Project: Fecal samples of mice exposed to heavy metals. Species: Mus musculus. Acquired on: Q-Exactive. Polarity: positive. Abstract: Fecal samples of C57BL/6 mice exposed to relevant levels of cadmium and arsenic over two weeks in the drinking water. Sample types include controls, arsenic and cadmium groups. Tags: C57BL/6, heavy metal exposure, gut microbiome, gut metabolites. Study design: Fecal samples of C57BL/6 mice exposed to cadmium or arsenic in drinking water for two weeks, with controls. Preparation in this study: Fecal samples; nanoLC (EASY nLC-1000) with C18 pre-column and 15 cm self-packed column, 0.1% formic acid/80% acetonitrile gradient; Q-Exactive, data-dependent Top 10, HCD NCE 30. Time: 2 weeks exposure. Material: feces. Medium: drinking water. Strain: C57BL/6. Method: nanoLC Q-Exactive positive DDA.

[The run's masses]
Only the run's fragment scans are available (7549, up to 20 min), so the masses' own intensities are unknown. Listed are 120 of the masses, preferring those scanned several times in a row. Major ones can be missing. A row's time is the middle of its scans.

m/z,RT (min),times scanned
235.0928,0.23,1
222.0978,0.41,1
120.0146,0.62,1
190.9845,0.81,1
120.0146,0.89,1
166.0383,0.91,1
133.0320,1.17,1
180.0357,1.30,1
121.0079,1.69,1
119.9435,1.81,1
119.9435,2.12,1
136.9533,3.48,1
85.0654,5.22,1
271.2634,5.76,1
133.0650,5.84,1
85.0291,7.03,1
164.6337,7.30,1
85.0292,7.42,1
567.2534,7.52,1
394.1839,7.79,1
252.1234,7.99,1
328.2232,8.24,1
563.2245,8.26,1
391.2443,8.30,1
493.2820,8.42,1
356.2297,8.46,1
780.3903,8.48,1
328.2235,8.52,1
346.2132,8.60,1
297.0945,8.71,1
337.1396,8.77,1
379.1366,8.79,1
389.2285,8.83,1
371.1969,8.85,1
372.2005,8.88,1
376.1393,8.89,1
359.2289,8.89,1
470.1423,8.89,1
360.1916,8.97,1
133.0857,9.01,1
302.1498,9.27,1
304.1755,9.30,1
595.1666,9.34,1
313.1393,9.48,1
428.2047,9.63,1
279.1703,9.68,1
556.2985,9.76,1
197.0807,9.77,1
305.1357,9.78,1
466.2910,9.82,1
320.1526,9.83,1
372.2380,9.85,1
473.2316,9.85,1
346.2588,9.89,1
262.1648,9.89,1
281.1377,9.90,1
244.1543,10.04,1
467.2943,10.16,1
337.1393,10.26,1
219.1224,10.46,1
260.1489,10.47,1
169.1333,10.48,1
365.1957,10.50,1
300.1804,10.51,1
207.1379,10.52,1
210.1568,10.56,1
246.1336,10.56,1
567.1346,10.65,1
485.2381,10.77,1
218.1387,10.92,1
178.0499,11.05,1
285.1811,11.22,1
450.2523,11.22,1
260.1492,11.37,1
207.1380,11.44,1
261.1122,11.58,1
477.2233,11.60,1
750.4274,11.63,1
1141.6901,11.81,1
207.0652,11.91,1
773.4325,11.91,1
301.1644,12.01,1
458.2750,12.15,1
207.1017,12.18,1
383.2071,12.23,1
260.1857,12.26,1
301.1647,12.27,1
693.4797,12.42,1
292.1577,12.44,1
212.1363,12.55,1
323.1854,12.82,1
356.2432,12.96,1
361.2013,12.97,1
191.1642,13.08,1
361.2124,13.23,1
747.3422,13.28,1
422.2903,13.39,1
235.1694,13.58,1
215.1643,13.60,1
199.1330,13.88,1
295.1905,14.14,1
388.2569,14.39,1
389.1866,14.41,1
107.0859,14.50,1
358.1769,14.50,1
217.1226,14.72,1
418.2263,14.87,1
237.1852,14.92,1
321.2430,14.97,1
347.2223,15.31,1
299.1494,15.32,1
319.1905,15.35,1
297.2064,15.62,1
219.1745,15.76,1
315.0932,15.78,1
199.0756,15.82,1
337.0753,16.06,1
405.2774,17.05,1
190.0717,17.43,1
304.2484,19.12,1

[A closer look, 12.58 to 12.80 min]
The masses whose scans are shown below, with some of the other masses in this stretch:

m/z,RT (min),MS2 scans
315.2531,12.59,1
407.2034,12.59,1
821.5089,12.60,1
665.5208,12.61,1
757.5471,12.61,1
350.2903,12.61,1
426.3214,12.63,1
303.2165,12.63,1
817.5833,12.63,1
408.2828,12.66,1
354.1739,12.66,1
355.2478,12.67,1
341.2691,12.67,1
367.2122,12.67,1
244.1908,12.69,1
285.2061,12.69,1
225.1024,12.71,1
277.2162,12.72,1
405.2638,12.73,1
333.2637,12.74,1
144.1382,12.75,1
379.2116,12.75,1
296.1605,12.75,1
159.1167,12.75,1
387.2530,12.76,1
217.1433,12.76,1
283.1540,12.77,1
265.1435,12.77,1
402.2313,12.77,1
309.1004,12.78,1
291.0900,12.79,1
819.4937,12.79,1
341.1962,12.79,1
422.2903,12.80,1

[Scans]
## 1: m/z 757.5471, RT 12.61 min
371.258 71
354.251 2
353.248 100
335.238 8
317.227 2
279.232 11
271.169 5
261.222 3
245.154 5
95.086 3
Candidate ion formulas, none certain: C42H77O11+ 0.71. The first would be C42H76O11 as [M+H]+. If C42H77O11+: fragments: 371.258 C24H35O3+, 353.248 C24H33O2+, 335.238 C24H31O+, 279.232 C18H31O2+, 271.169 C18H23O2+, 245.154 C16H21O2+. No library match.

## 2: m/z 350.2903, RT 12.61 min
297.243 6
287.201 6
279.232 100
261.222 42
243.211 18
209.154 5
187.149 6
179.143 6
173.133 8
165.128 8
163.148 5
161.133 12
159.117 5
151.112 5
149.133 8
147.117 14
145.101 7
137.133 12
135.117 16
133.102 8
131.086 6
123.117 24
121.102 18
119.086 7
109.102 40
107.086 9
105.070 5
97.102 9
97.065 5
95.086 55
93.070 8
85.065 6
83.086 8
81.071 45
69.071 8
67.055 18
Ion C18H40NO5+, likely [M+NH4]+ of C18H36O5; structure open. Confidence 0.94.
Possible structures for C18H36O5 [M+NH4]+ (probability): Isophloionolic acid, O=C(O)CCCCCCCC(O)C(O)CCCCCCCCO 0.19 | other 0.81
Annotated peaks: m/z 67.055 C5H7+ | m/z 69.071 C5H9+ | m/z 81.071 C6H9+ | m/z 83.086 C6H11+ | m/z 85.065 C5H9O+ | m/z 93.070 C7H9+ | m/z 95.086 C7H11+ | m/z 97.065 C6H9O+ | m/z 97.102 C7H13+ | m/z 105.070 C8H9+ | m/z 107.086 C8H11+ | m/z 109.102 C8H13+ | m/z 119.086 C9H11+ | m/z 121.102 C9H13+ | m/z 123.117 C9H15+ | m/z 131.086 C10H11+ | m/z 133.102 C10H13+ | m/z 135.117 C10H15+ | m/z 137.133 C10H17+ | m/z 145.101 C11H13+ | m/z 147.117 C11H15+ | m/z 149.133 C11H17+ | m/z 151.112 C10H15O+ | m/z 159.117 C12H15+ | m/z 161.133 C12H17+ | m/z 163.148 C12H19+ | m/z 165.128 C11H17O+ | m/z 173.133 C13H17+ | m/z 179.143 C12H19O+ | m/z 187.149 C14H19+ | m/z 261.222 C18H29O+ | m/z 279.232 C18H31O2+ | m/z 297.243 C18H33O3+ (loss of 2 H2O + NH3)

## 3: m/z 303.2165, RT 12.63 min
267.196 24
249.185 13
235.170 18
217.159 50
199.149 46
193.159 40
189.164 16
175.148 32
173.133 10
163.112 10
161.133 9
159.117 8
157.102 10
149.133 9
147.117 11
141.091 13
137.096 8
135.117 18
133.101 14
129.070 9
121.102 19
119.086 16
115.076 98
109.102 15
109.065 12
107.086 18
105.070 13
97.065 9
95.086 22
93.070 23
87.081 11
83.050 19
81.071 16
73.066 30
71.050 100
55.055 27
Ion C16H31O5+, likely [M+H]+ of C16H30O5; structure open. Confidence 0.96.
Annotated peaks: m/z 55.055 C4H7+ | m/z 71.050 C4H7O+ | m/z 73.066 C4H9O+ | m/z 81.071 C6H9+ | m/z 83.050 C5H7O+ | m/z 87.081 C5H11O+ | m/z 93.070 C7H9+ | m/z 95.086 C7H11+ | m/z 97.065 C6H9O+ | m/z 105.070 C8H9+ | m/z 107.086 C8H11+ | m/z 109.065 C7H9O+ | m/z 109.102 C8H13+ (loss of C8H18O5) | m/z 115.076 C6H11O2+ (loss of C10H20O3) | m/z 119.086 C9H11+ | m/z 121.102 C9H13+ | m/z 129.070 C10H9+ | m/z 133.101 C10H13+ | m/z 135.117 C10H15+ | m/z 137.096 C9H13O+ | m/z 141.091 C8H13O2+ (loss of C8H18O3) | m/z 147.117 C11H15+ | m/z 149.133 C11H17+ | m/z 157.102 C12H13+ | m/z 159.117 C12H15+ | m/z 161.133 C12H17+ | m/z 163.112 C11H15O+ | m/z 173.133 C13H17+ | m/z 175.148 C13H19+ | m/z 189.164 C14H21+ | m/z 193.159 C13H21O+ | m/z 199.149 C15H19+ | m/z 217.159 C15H21O+ | m/z 235.170 C15H23O2+ | m/z 249.185 C16H25O2+ (loss of 3 H2O) | m/z 267.196 C16H27O3+ (loss of 2 H2O)

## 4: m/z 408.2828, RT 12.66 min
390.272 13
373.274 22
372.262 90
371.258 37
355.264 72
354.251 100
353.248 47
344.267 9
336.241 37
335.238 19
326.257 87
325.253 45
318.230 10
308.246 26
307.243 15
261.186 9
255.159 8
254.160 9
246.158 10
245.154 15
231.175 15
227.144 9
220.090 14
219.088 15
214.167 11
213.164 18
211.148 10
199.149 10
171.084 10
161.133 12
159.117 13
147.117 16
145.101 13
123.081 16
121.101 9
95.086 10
The ion is C24H39O5+. The selected precursor is its M+1 isotope peak.

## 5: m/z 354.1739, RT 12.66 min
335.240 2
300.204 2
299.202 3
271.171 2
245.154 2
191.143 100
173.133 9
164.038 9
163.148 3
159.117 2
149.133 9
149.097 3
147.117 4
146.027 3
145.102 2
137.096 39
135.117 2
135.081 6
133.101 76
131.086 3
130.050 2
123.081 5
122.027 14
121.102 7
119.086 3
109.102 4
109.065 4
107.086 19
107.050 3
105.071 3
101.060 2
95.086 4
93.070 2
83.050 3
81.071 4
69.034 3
Ion C18H28NO4S+, likely [M+H]+ of C18H27NO4S; structure open. Confidence 0.82.
Annotated peaks: m/z 81.071 C6H9+ | m/z 107.086 C8H11+ | m/z 109.102 C8H13+ | m/z 121.102 C9H13+ | m/z 122.027 C3H8NO2S+ | m/z 123.081 C8H11O+ | m/z 133.101 C10H13+ | m/z 135.081 C9H11O+ | m/z 137.096 C9H13O+ | m/z 149.133 C11H17+ | m/z 164.038 C5H10NO3S+ (loss of C13H18O) | m/z 173.133 C13H17+ (loss of C5H11NO4S) | m/z 191.143 C13H19O+ (loss of C5H9NO3S)

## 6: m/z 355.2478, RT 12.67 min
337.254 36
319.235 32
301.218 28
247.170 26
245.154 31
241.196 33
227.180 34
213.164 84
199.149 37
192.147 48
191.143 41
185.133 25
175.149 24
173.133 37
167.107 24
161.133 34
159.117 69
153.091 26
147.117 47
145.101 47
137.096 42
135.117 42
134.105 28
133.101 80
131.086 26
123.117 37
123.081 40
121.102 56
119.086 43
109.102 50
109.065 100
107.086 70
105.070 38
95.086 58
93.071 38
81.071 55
Tentative composition C20H35O5+. Confidence 0.80.
Annotated peaks: m/z 81.071 C6H9+ | m/z 93.071 C7H9+ | m/z 95.086 C7H11+ | m/z 105.070 C8H9+ | m/z 107.086 C8H11+ | m/z 109.065 C7H9O+ | m/z 109.102 C8H13+ | m/z 119.086 C9H11+ | m/z 121.102 C9H13+ | m/z 123.081 C8H11O+ | m/z 123.117 C9H15+ | m/z 131.086 C10H11+ | m/z 133.101 C10H13+ | m/z 135.117 C10H15+ | m/z 137.096 C9H13O+ | m/z 145.101 C11H13+ | m/z 147.117 C11H15+ | m/z 153.091 C9H13O2+ | m/z 159.117 C12H15+ | m/z 161.133 C12H17+ (loss of C8H18O5) | m/z 167.107 C10H15O2+ (loss of C10H20O3) | m/z 173.133 C13H17+ | m/z 175.149 C13H19+ (loss of C7H16O5) | m/z 185.133 C14H17+ | m/z 191.143 C13H19O+ (loss of C7H16O4) | m/z 227.180 C17H23+ | m/z 241.196 C18H25+ | m/z 301.218 C20H29O2+ (loss of 3 H2O)

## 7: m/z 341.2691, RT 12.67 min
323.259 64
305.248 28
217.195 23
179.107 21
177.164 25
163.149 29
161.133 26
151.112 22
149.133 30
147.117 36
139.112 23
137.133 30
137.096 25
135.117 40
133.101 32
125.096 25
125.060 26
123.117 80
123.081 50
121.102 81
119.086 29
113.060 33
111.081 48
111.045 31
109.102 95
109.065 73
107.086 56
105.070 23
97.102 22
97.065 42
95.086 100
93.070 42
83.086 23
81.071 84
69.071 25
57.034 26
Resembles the [M+H]+ spectrum of FA 20:2 (m/z 309.2788); the precursor differs by +O2. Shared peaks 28, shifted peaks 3. Likely C20H36O4, observed as [M+H]+. Treat the relationship as a lead only.
Annotated peaks: m/z 81.071 C6H9+ | m/z 83.086 C6H11+ | m/z 93.070 C7H9+ | m/z 95.086 C7H11+ | m/z 97.065 C6H9O+ | m/z 97.102 C7H13+ | m/z 105.070 C8H9+ | m/z 107.086 C8H11+ | m/z 109.065 C7H9O+ | m/z 109.102 C8H13+ | m/z 111.045 C6H7O2+ | m/z 111.081 C7H11O+ | m/z 113.060 C6H9O2+ | m/z 119.086 C9H11+ | m/z 121.102 C9H13+ | m/z 123.081 C8H11O+ | m/z 123.117 C9H15+ | m/z 125.060 C7H9O2+ | m/z 133.101 C10H13+ | m/z 135.117 C10H15+ | m/z 137.096 C9H13O+ | m/z 137.133 C10H17+ | m/z 147.117 C11H15+ | m/z 149.133 C11H17+ (loss of C9H20O4) | m/z 151.112 C10H15O+ (loss of C10H22O3) | m/z 161.133 C12H17+ | m/z 163.149 C12H19+ (loss of C8H18O4) | m/z 177.164 C13H21+ (loss of C7H16O4) | m/z 179.107 C11H15O2+ | m/z 305.248 C20H33O2+ (loss of 2 H2O) | m/z 323.259 C20H35O3+ (loss of H2O)

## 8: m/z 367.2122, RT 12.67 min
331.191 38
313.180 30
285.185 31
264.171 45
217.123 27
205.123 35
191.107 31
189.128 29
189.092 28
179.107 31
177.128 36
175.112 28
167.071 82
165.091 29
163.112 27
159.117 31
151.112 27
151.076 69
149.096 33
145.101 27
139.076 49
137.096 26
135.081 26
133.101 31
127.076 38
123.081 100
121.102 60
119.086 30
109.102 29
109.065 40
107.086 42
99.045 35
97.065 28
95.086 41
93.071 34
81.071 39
The ion is C20H31O6+. Confidence 0.99.
Annotated peaks: m/z 81.071 C6H9+ | m/z 93.071 C7H9+ | m/z 95.086 C7H11+ | m/z 97.065 C6H9O+ | m/z 99.045 C5H7O2+ | m/z 107.086 C8H11+ | m/z 109.065 C7H9O+ | m/z 109.102 C8H13+ | m/z 119.086 C9H11+ | m/z 121.102 C9H13+ | m/z 123.081 C8H11O+ | m/z 127.076 C7H11O2+ | m/z 133.101 C10H13+ | m/z 135.081 C9H11O+ | m/z 137.096 C9H13O+ | m/z 139.076 C8H11O2+ | m/z 145.101 C11H13+ | m/z 149.096 C10H13O+ | m/z 151.076 C9H11O2+ | m/z 151.112 C10H15O+ | m/z 159.117 C12H15+ | m/z 163.112 C11H15O+ | m/z 165.091 C10H13O2+ | m/z 167.071 C9H11O3+ | m/z 175.112 C12H15O+ (loss of C8H16O5) | m/z 177.128 C12H17O+ (loss of C8H14O5) | m/z 179.107 C11H15O2+ (loss of C9H16O4) | m/z 189.092 C12H13O2+ (loss of C8H18O4) | m/z 189.128 C13H17O+ (loss of C7H14O5) | m/z 191.107 C12H15O2+ (loss of C8H16O4) | m/z 205.123 C13H17O2+ (loss of C7H14O4) | m/z 217.123 C14H17O2+ (loss of C6H14O4) | m/z 285.185 C19H25O2+ | m/z 313.180 C20H25O3+ (loss of 3 H2O) | m/z 331.191 C20H27O4+ (loss of 2 H2O)

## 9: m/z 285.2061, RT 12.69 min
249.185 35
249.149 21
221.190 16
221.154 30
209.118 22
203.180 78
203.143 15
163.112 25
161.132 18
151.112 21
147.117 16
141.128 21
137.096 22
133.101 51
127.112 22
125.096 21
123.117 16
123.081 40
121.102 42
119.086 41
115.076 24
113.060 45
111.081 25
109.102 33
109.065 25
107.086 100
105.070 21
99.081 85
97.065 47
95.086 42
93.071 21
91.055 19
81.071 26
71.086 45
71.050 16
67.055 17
Ion C16H29O4+, likely [M+H]+ of C16H28O4; structure open. Confidence 0.78.
Annotated peaks: m/z 67.055 C5H7+ | m/z 71.050 C4H7O+ | m/z 71.086 C5H11+ | m/z 81.071 C6H9+ | m/z 91.055 C7H7+ | m/z 93.071 C7H9+ (loss of C9H20O4) | m/z 95.086 C7H11+ (loss of C9H18O4) | m/z 97.065 C6H9O+ (loss of C10H20O3) | m/z 99.081 C6H11O+ (loss of C10H18O3) | m/z 105.070 C8H9+ | m/z 107.086 C8H11+ (loss of C8H18O4) | m/z 109.065 C7H9O+ (loss of C9H20O3) | m/z 109.102 C8H13+ (loss of C8H16O4) | m/z 111.081 C7H11O+ (loss of C9H18O3) | m/z 113.060 C6H9O2+ (loss of C10H20O2) | m/z 115.076 C6H11O2+ (loss of C10H18O2) | m/z 119.086 C9H11+ | m/z 121.102 C9H13+ (loss of C7H16O4) | m/z 123.081 C8H11O+ (loss of C8H18O3) | m/z 123.117 C9H15+ (loss of C7H14O4) | m/z 125.096 C8H13O+ (loss of C8H16O3) | m/z 127.112 C8H15O+ (loss of C8H14O3) | m/z 133.101 C10H13+ | m/z 137.096 C9H13O+ (loss of C7H16O3) | m/z 141.128 C9H17O+ (loss of C7H12O3) | m/z 147.117 C11H15+ | m/z 151.112 C10H15O+ (loss of C6H14O3) | m/z 203.143 C14H19O+ | m/z 203.180 C15H23+ | m/z 221.154 C14H21O2+ | m/z 249.185 C16H25O2+ (loss of 2 H2O)

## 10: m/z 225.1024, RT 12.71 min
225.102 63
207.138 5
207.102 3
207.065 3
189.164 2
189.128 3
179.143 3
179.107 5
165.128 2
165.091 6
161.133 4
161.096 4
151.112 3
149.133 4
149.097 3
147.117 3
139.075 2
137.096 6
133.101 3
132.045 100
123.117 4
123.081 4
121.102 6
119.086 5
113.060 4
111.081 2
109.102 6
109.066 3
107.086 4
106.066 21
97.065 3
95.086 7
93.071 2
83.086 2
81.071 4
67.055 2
Tentative composition C14H13N2O+. Confidence 0.59.
Annotated peaks: m/z 81.071 C6H9+ (loss of C8H4N2O) | m/z 106.066 C7H8N+ (loss of C7H5NO) | m/z 132.045 C8H6NO+ (loss of C6H7N) | m/z 225.102 C14H13N2O+ (precursor)

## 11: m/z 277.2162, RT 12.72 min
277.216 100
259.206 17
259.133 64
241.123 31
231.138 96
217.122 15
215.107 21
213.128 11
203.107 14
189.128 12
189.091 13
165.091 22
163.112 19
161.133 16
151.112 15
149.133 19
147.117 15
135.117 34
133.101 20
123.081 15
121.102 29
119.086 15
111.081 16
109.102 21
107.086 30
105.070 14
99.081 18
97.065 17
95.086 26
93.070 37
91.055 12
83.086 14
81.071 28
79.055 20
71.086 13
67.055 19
The ion is C18H29O2+. Confidence 1.00.
Annotated peaks: m/z 67.055 C5H7+ | m/z 71.086 C5H11+ | m/z 79.055 C6H7+ (loss of C12H22O2) | m/z 81.071 C6H9+ (loss of C12H20O2) | m/z 83.086 C6H11+ (loss of C12H18O2) | m/z 91.055 C7H7+ (loss of C11H22O2) | m/z 93.070 C7H9+ (loss of C11H20O2) | m/z 95.086 C7H11+ (loss of C11H18O2) | m/z 97.065 C6H9O+ (loss of C12H20O) | m/z 99.081 C6H11O+ (loss of C12H18O) | m/z 105.070 C8H9+ (loss of C10H20O2) | m/z 107.086 C8H11+ (loss of C10H18O2) | m/z 109.102 C8H13+ (loss of C10H16O2) | m/z 111.081 C7H11O+ (loss of C11H18O) | m/z 119.086 C9H11+ (loss of C9H18O2) | m/z 121.102 C9H13+ (loss of C9H16O2) | m/z 123.081 C8H11O+ (loss of C10H18O) | m/z 133.101 C10H13+ (loss of C8H16O2) | m/z 135.117 C10H15+ (loss of C8H14O2) | m/z 147.117 C11H15+ (loss of C7H14O2) | m/z 149.133 C11H17+ (loss of C7H12O2) | m/z 151.112 C10H15O+ (loss of C8H14O) | m/z 161.133 C12H17+ (loss of C6H12O2) | m/z 163.112 C11H15O+ (loss of C7H14O) | m/z 165.091 C10H13O2+ (loss of C8H16) | m/z 189.128 C13H17O+ (loss of C5H12O) | m/z 259.206 C18H27O+ (loss of H2O) | m/z 277.216 C18H29O2+ (precursor)

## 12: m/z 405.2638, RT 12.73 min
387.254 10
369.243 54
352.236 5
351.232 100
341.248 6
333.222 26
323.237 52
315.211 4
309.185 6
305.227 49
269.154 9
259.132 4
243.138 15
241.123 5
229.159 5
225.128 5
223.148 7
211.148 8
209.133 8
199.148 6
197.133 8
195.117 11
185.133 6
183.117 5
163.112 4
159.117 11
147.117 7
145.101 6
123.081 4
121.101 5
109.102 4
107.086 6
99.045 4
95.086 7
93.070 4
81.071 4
[M+H]+ of 3a-7,12-diketo-cholanic-acid (C24H36O5); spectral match. CC(CCC(=O)O)C1CCC2C3C(=O)CC4CC(O)CCC4(C)C3CC(=O)C12C. Class: Steroids and steroid derivatives.
Annotated peaks: m/z 93.070 C7H9+ | m/z 95.086 C7H11+ | m/z 107.086 C8H11+ | m/z 109.102 C8H13+ | m/z 121.101 C9H13+ | m/z 145.101 C11H13+ | m/z 147.117 C11H15+ | m/z 159.117 C12H15+ | m/z 163.112 C11H15O+ | m/z 183.117 C14H15+ | m/z 185.133 C14H17+ | m/z 195.117 C15H15+ | m/z 197.133 C15H17+ | m/z 199.148 C15H19+ | m/z 209.133 C16H17+ | m/z 211.148 C16H19+ (loss of C8H18O5) | m/z 229.159 C16H21O+ (loss of C8H16O4) | m/z 243.138 C16H19O2+ (loss of C8H18O3) | m/z 305.227 C23H29+ | m/z 309.185 C21H25O2+ | m/z 323.237 C23H31O+ | m/z 333.222 C24H29O+ | m/z 341.248 C23H33O2+ (loss of CH2O2 + H2O) | m/z 351.232 C24H31O2+ (loss of 3 H2O) | m/z 369.243 C24H33O3+ (loss of 2 H2O) | m/z 387.254 C24H35O4+ (loss of H2O)

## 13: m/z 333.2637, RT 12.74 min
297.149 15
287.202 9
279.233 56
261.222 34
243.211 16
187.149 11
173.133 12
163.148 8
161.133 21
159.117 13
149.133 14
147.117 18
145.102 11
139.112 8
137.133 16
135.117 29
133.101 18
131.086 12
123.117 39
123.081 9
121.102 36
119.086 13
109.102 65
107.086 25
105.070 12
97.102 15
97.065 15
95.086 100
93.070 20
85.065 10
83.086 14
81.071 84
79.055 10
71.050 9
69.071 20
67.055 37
Ion C18H37O5+, likely [M+H]+ of C18H36O5; structure open. Confidence 0.96. Class: Fatty Acyls.
Possible structures for C18H36O5 [M+H]+ (probability): CCCCCC(O)C(O)CC(O)CCCCCCCCC(=O)O (in silico) 0.05 | 9,10,13-trihydroxystearic acid, CCCCCC(O)CCC(O)C(O)CCCCCCCC(=O)O 0.04 | 9,12,13-trihydroxyoctadecanoic acid, CCCCCC(O)C(O)CCC(O)CCCCCCCC(=O)O (in silico) 0.03 | other 0.88
Annotated peaks: m/z 67.055 C5H7+ | m/z 69.071 C5H9+ | m/z 71.050 C4H7O+ | m/z 79.055 C6H7+ | m/z 81.071 C6H9+ | m/z 83.086 C6H11+ | m/z 85.065 C5H9O+ | m/z 93.070 C7H9+ | m/z 95.086 C7H11+ | m/z 97.065 C6H9O+ | m/z 97.102 C7H13+ | m/z 105.070 C8H9+ | m/z 107.086 C8H11+ | m/z 109.102 C8H13+ | m/z 119.086 C9H11+ | m/z 121.102 C9H13+ | m/z 123.081 C8H11O+ | m/z 123.117 C9H15+ | m/z 131.086 C10H11+ | m/z 133.101 C10H13+ | m/z 135.117 C10H15+ | m/z 137.133 C10H17+ | m/z 139.112 C9H15O+ | m/z 145.102 C11H13+ | m/z 147.117 C11H15+ | m/z 149.133 C11H17+ | m/z 159.117 C12H15+ | m/z 161.133 C12H17+ | m/z 163.148 C12H19+ | m/z 173.133 C13H17+ | m/z 243.211 C18H27+ | m/z 261.222 C18H29O+ | m/z 279.233 C18H31O2+ (loss of 3 H2O)

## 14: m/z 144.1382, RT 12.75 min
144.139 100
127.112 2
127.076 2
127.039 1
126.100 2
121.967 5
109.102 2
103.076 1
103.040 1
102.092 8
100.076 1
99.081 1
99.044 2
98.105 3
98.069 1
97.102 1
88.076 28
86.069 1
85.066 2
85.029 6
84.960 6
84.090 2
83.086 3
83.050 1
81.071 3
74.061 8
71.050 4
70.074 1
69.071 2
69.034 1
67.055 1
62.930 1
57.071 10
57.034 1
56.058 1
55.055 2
Ion C8H18NO+, likely [M+H]+ of C8H17NO; structure open. Confidence 0.95.
Possible structures for C8H17NO [M+H]+ (probability): Octanamide, CCCCCCCC(N)=O 0.38 | other 0.62
Annotated peaks: m/z 55.055 C4H7+ (loss of C4H11NO) | m/z 57.034 C3H5O+ (loss of C5H13N) | m/z 57.071 C4H9+ (loss of C4H9NO) | m/z 69.034 C4H5O+ | m/z 69.071 C5H9+ (loss of C3H9NO) | m/z 71.050 C4H7O+ (loss of C4H11N) | m/z 74.061 C3H8NO+ (loss of C5H10) | m/z 81.071 C6H9+ | m/z 83.086 C6H11+ (loss of C2H7NO) | m/z 85.066 C5H9O+ (loss of C3H9N) | m/z 88.076 C4H10NO+ (loss of C4H8) | m/z 97.102 C7H13+ (loss of CH5NO) | m/z 99.081 C6H11O+ (loss of C2H7N) | m/z 100.076 C5H10NO+ (loss of C3H8) | m/z 102.092 C5H12NO+ (loss of C3H6) | m/z 109.102 C8H13+ (loss of H2O + NH3) | m/z 127.112 C8H15O+ (loss of NH3) | m/z 144.139 C8H18NO+ (precursor)

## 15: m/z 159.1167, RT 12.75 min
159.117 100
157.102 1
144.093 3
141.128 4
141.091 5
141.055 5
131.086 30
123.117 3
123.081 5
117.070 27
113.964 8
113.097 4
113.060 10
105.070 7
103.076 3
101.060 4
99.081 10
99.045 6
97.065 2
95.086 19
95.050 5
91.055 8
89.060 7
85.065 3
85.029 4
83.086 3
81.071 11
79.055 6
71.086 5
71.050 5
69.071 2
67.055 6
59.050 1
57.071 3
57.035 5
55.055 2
The ion is C12H15+. Confidence 0.97.
Annotated peaks: m/z 55.055 C4H7+ (loss of C8H8) | m/z 57.071 C4H9+ (loss of C8H6) | m/z 67.055 C5H7+ (loss of C7H8) | m/z 69.071 C5H9+ (loss of C7H6) | m/z 71.086 C5H11+ (loss of C7H4) | m/z 79.055 C6H7+ (loss of C6H8) | m/z 81.071 C6H9+ (loss of C6H6) | m/z 83.086 C6H11+ (loss of C6H4) | m/z 91.055 C7H7+ (loss of C5H8) | m/z 95.086 C7H11+ (loss of C5H4) | m/z 105.070 C8H9+ (loss of C4H6) | m/z 117.070 C9H9+ (loss of C3H6) | m/z 131.086 C10H11+ (loss of C2H4) | m/z 159.117 C12H15+ (precursor)

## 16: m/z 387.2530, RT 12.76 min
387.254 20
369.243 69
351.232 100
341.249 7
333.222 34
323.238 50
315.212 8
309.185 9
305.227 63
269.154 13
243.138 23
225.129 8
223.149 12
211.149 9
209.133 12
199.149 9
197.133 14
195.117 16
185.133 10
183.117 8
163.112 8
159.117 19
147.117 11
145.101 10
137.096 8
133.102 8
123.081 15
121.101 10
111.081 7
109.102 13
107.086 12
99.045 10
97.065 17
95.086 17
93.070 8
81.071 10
The ion is C24H35O4+. Confidence 1.00. Class: Steroids and steroid derivatives. Possibly formed in the source.
Annotated peaks: m/z 81.071 C6H9+ | m/z 93.070 C7H9+ | m/z 95.086 C7H11+ | m/z 97.065 C6H9O+ | m/z 99.045 C5H7O2+ | m/z 107.086 C8H11+ | m/z 109.102 C8H13+ | m/z 111.081 C7H11O+ | m/z 121.101 C9H13+ | m/z 123.081 C8H11O+ | m/z 133.102 C10H13+ | m/z 137.096 C9H13O+ | m/z 145.101 C11H13+ | m/z 147.117 C11H15+ | m/z 159.117 C12H15+ | m/z 163.112 C11H15O+ | m/z 183.117 C14H15+ | m/z 185.133 C14H17+ | m/z 195.117 C15H15+ (loss of C9H20O4) | m/z 197.133 C15H17+ (loss of C9H18O4) | m/z 199.149 C15H19+ (loss of C9H16O4) | m/z 209.133 C16H17+ (loss of C8H18O4) | m/z 211.149 C16H19+ (loss of C8H16O4) | m/z 223.149 C17H19+ (loss of C7H16O4) | m/z 225.129 C16H17O+ (loss of C8H18O3) | m/z 243.138 C16H19O2+ (loss of C8H16O2) | m/z 269.154 C18H21O2+ (loss of C6H14O2) | m/z 305.227 C23H29+ | m/z 309.185 C21H25O2+ | m/z 315.212 C24H27+ | m/z 323.238 C23H31O+ (loss of CH2O2 + H2O) | m/z 333.222 C24H29O+ (loss of 3 H2O) | m/z 341.249 C23H33O2+ (loss of CH2O2) | m/z 351.232 C24H31O2+ (loss of 2 H2O) | m/z 369.243 C24H33O3+ (loss of H2O) | m/z 387.254 C24H35O4+ (precursor)

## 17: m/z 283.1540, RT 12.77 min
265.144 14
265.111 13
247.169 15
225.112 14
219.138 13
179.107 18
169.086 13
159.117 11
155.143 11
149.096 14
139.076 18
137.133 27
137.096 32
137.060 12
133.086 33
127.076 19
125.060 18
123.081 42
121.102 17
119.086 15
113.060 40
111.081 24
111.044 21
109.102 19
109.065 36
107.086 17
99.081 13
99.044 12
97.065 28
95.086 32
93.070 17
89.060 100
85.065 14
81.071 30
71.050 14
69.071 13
The ion is C15H23O5+. Confidence 1.00.
Annotated peaks: m/z 69.071 C5H9+ | m/z 71.050 C4H7O+ | m/z 81.071 C6H9+ | m/z 85.065 C5H9O+ (loss of C10H14O4) | m/z 89.060 C4H9O2+ (loss of C11H14O3) | m/z 93.070 C7H9+ (loss of C8H14O5) | m/z 95.086 C7H11+ (loss of C8H12O5) | m/z 97.065 C6H9O+ (loss of C9H14O4) | m/z 99.044 C5H7O2+ (loss of C10H16O3) | m/z 99.081 C6H11O+ (loss of C9H12O4) | m/z 107.086 C8H11+ (loss of C7H12O5) | m/z 109.065 C7H9O+ (loss of C8H14O4) | m/z 109.102 C8H13+ (loss of C7H10O5) | m/z 111.044 C6H7O2+ (loss of C9H16O3) | m/z 111.081 C7H11O+ (loss of C8H12O4) | m/z 113.060 C6H9O2+ (loss of C9H14O3) | m/z 119.086 C9H11+ (loss of C6H12O5) | m/z 121.102 C9H13+ (loss of C6H10O5) | m/z 123.081 C8H11O+ (loss of C7H12O4) | m/z 125.060 C7H9O2+ (loss of C8H14O3) | m/z 127.076 C7H11O2+ (loss of C8H12O3) | m/z 133.086 C6H13O3+ (loss of C9H10O2) | m/z 137.060 C8H9O2+ (loss of C7H14O3) | m/z 137.096 C9H13O+ (loss of C6H10O4) | m/z 137.133 C10H17+ (loss of C5H6O5) | m/z 139.076 C8H11O2+ (loss of C7H12O3) | m/z 149.096 C10H13O+ (loss of C5H10O4) | m/z 159.117 C12H15+ (loss of C3H8O5) | m/z 169.086 C9H13O3+ (loss of C6H10O2) | m/z 179.107 C11H15O2+ (loss of C4H8O3) | m/z 219.138 C14H19O2+ (loss of CH2O2 + H2O) | m/z 225.112 C12H17O4+ (loss of C3H6O) | m/z 265.144 C15H21O4+ (loss of H2O)

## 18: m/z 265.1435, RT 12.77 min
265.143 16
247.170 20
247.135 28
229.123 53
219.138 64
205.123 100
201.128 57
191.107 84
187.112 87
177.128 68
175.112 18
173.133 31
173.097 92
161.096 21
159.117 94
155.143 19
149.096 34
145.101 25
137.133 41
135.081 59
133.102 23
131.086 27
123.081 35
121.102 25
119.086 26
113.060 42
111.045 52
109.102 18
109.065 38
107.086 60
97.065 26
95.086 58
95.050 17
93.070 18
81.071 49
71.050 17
The ion is C15H21O4+. Confidence 1.00.
Annotated peaks: m/z 71.050 C4H7O+ (loss of C11H14O3) | m/z 81.071 C6H9+ (loss of C9H12O4) | m/z 93.070 C7H9+ (loss of C8H12O4) | m/z 95.050 C6H7O+ (loss of C9H14O3) | m/z 95.086 C7H11+ (loss of C8H10O4) | m/z 97.065 C6H9O+ (loss of C9H12O3) | m/z 107.086 C8H11+ (loss of C7H10O4) | m/z 109.065 C7H9O+ (loss of C8H12O3) | m/z 109.102 C8H13+ (loss of C7H8O4) | m/z 111.045 C6H7O2+ (loss of C9H14O2) | m/z 113.060 C6H9O2+ (loss of C9H12O2) | m/z 119.086 C9H11+ (loss of C6H10O4) | m/z 121.102 C9H13+ (loss of C6H8O4) | m/z 123.081 C8H11O+ (loss of C7H10O3) | m/z 131.086 C10H11+ (loss of C5H10O4) | m/z 133.102 C10H13+ (loss of C5H8O4) | m/z 135.081 C9H11O+ (loss of C6H10O3) | m/z 137.133 C10H17+ (loss of C5H4O4) | m/z 145.101 C11H13+ (loss of C4H8O4) | m/z 149.096 C10H13O+ (loss of C5H8O3) | m/z 159.117 C12H15+ (loss of C3H6O4) | m/z 161.096 C11H13O+ (loss of C4H8O3) | m/z 173.097 C12H13O+ (loss of C3H8O3) | m/z 173.133 C13H17+ (loss of C2H4O4) | m/z 175.112 C12H15O+ (loss of C3H6O3) | m/z 177.128 C12H17O+ (loss of C3H4O3) | m/z 187.112 C13H15O+ (loss of C2H6O3) | m/z 191.107 C12H15O2+ (loss of C3H6O2) | m/z 201.128 C14H17O+ (loss of CH2O2 + H2O) | m/z 205.123 C13H17O2+ (loss of C2H4O2) | m/z 219.138 C14H19O2+ (loss of CH2O2) | m/z 229.123 C15H17O2+ (loss of 2 H2O) | m/z 247.135 C15H19O3+ (loss of H2O) | m/z 265.143 C15H21O4+ (precursor)

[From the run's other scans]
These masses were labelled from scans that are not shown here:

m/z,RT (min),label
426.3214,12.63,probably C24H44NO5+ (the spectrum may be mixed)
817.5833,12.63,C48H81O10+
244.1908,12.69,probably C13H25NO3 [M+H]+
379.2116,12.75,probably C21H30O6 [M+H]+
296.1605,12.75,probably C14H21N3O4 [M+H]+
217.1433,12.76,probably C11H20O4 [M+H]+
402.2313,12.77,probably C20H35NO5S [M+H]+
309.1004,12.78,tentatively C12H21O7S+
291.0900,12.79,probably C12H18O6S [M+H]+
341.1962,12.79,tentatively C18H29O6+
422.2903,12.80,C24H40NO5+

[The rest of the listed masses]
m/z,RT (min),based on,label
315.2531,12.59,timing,probably [M+H-H2O]+ of the molecule that gives 350.2903 (C18H36O5)
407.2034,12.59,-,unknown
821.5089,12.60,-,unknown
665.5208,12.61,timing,probably [2M+H]+ of the molecule that gives 350.2903 (C18H36O5)
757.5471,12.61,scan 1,unknown
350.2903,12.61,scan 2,probably C18H36O5 [M+NH4]+
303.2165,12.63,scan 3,probably C16H30O5 [M+H]+
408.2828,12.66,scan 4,perhaps an isotope peak of C24H39O5+
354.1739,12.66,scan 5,probably C18H27NO4S [M+H]+
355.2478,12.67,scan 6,tentatively C20H35O5+
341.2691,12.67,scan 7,probably C20H36O4 [M+H]+
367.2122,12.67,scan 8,C20H31O6+
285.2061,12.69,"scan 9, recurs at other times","probably C16H28O4 [M+H]+ (perhaps background, or a peak's tail)"
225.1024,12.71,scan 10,tentatively C14H13N2O+
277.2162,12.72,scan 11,C18H29O2+
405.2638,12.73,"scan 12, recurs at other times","putatively 3a-7,12-diketo-cholanic-acid, C24H36O5 [M+H]+ (perhaps background, or a peak's tail)"
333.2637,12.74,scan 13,probably C18H36O5 [M+H]+
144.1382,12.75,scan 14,probably C8H17NO [M+H]+
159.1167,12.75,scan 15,C12H15+
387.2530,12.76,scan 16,C24H35O4+
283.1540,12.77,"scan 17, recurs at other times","C15H23O5+ (perhaps background, or a peak's tail)"
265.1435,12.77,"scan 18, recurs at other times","C15H21O4+ (perhaps background, or a peak's tail)"
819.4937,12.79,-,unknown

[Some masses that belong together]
- At 12.61 min, 3 masses probably come from one molecule, C18H36O5: 350.2903 [M+NH4]+, 315.2531 [M+H-H2O]+ and 665.5208 [2M+H]+.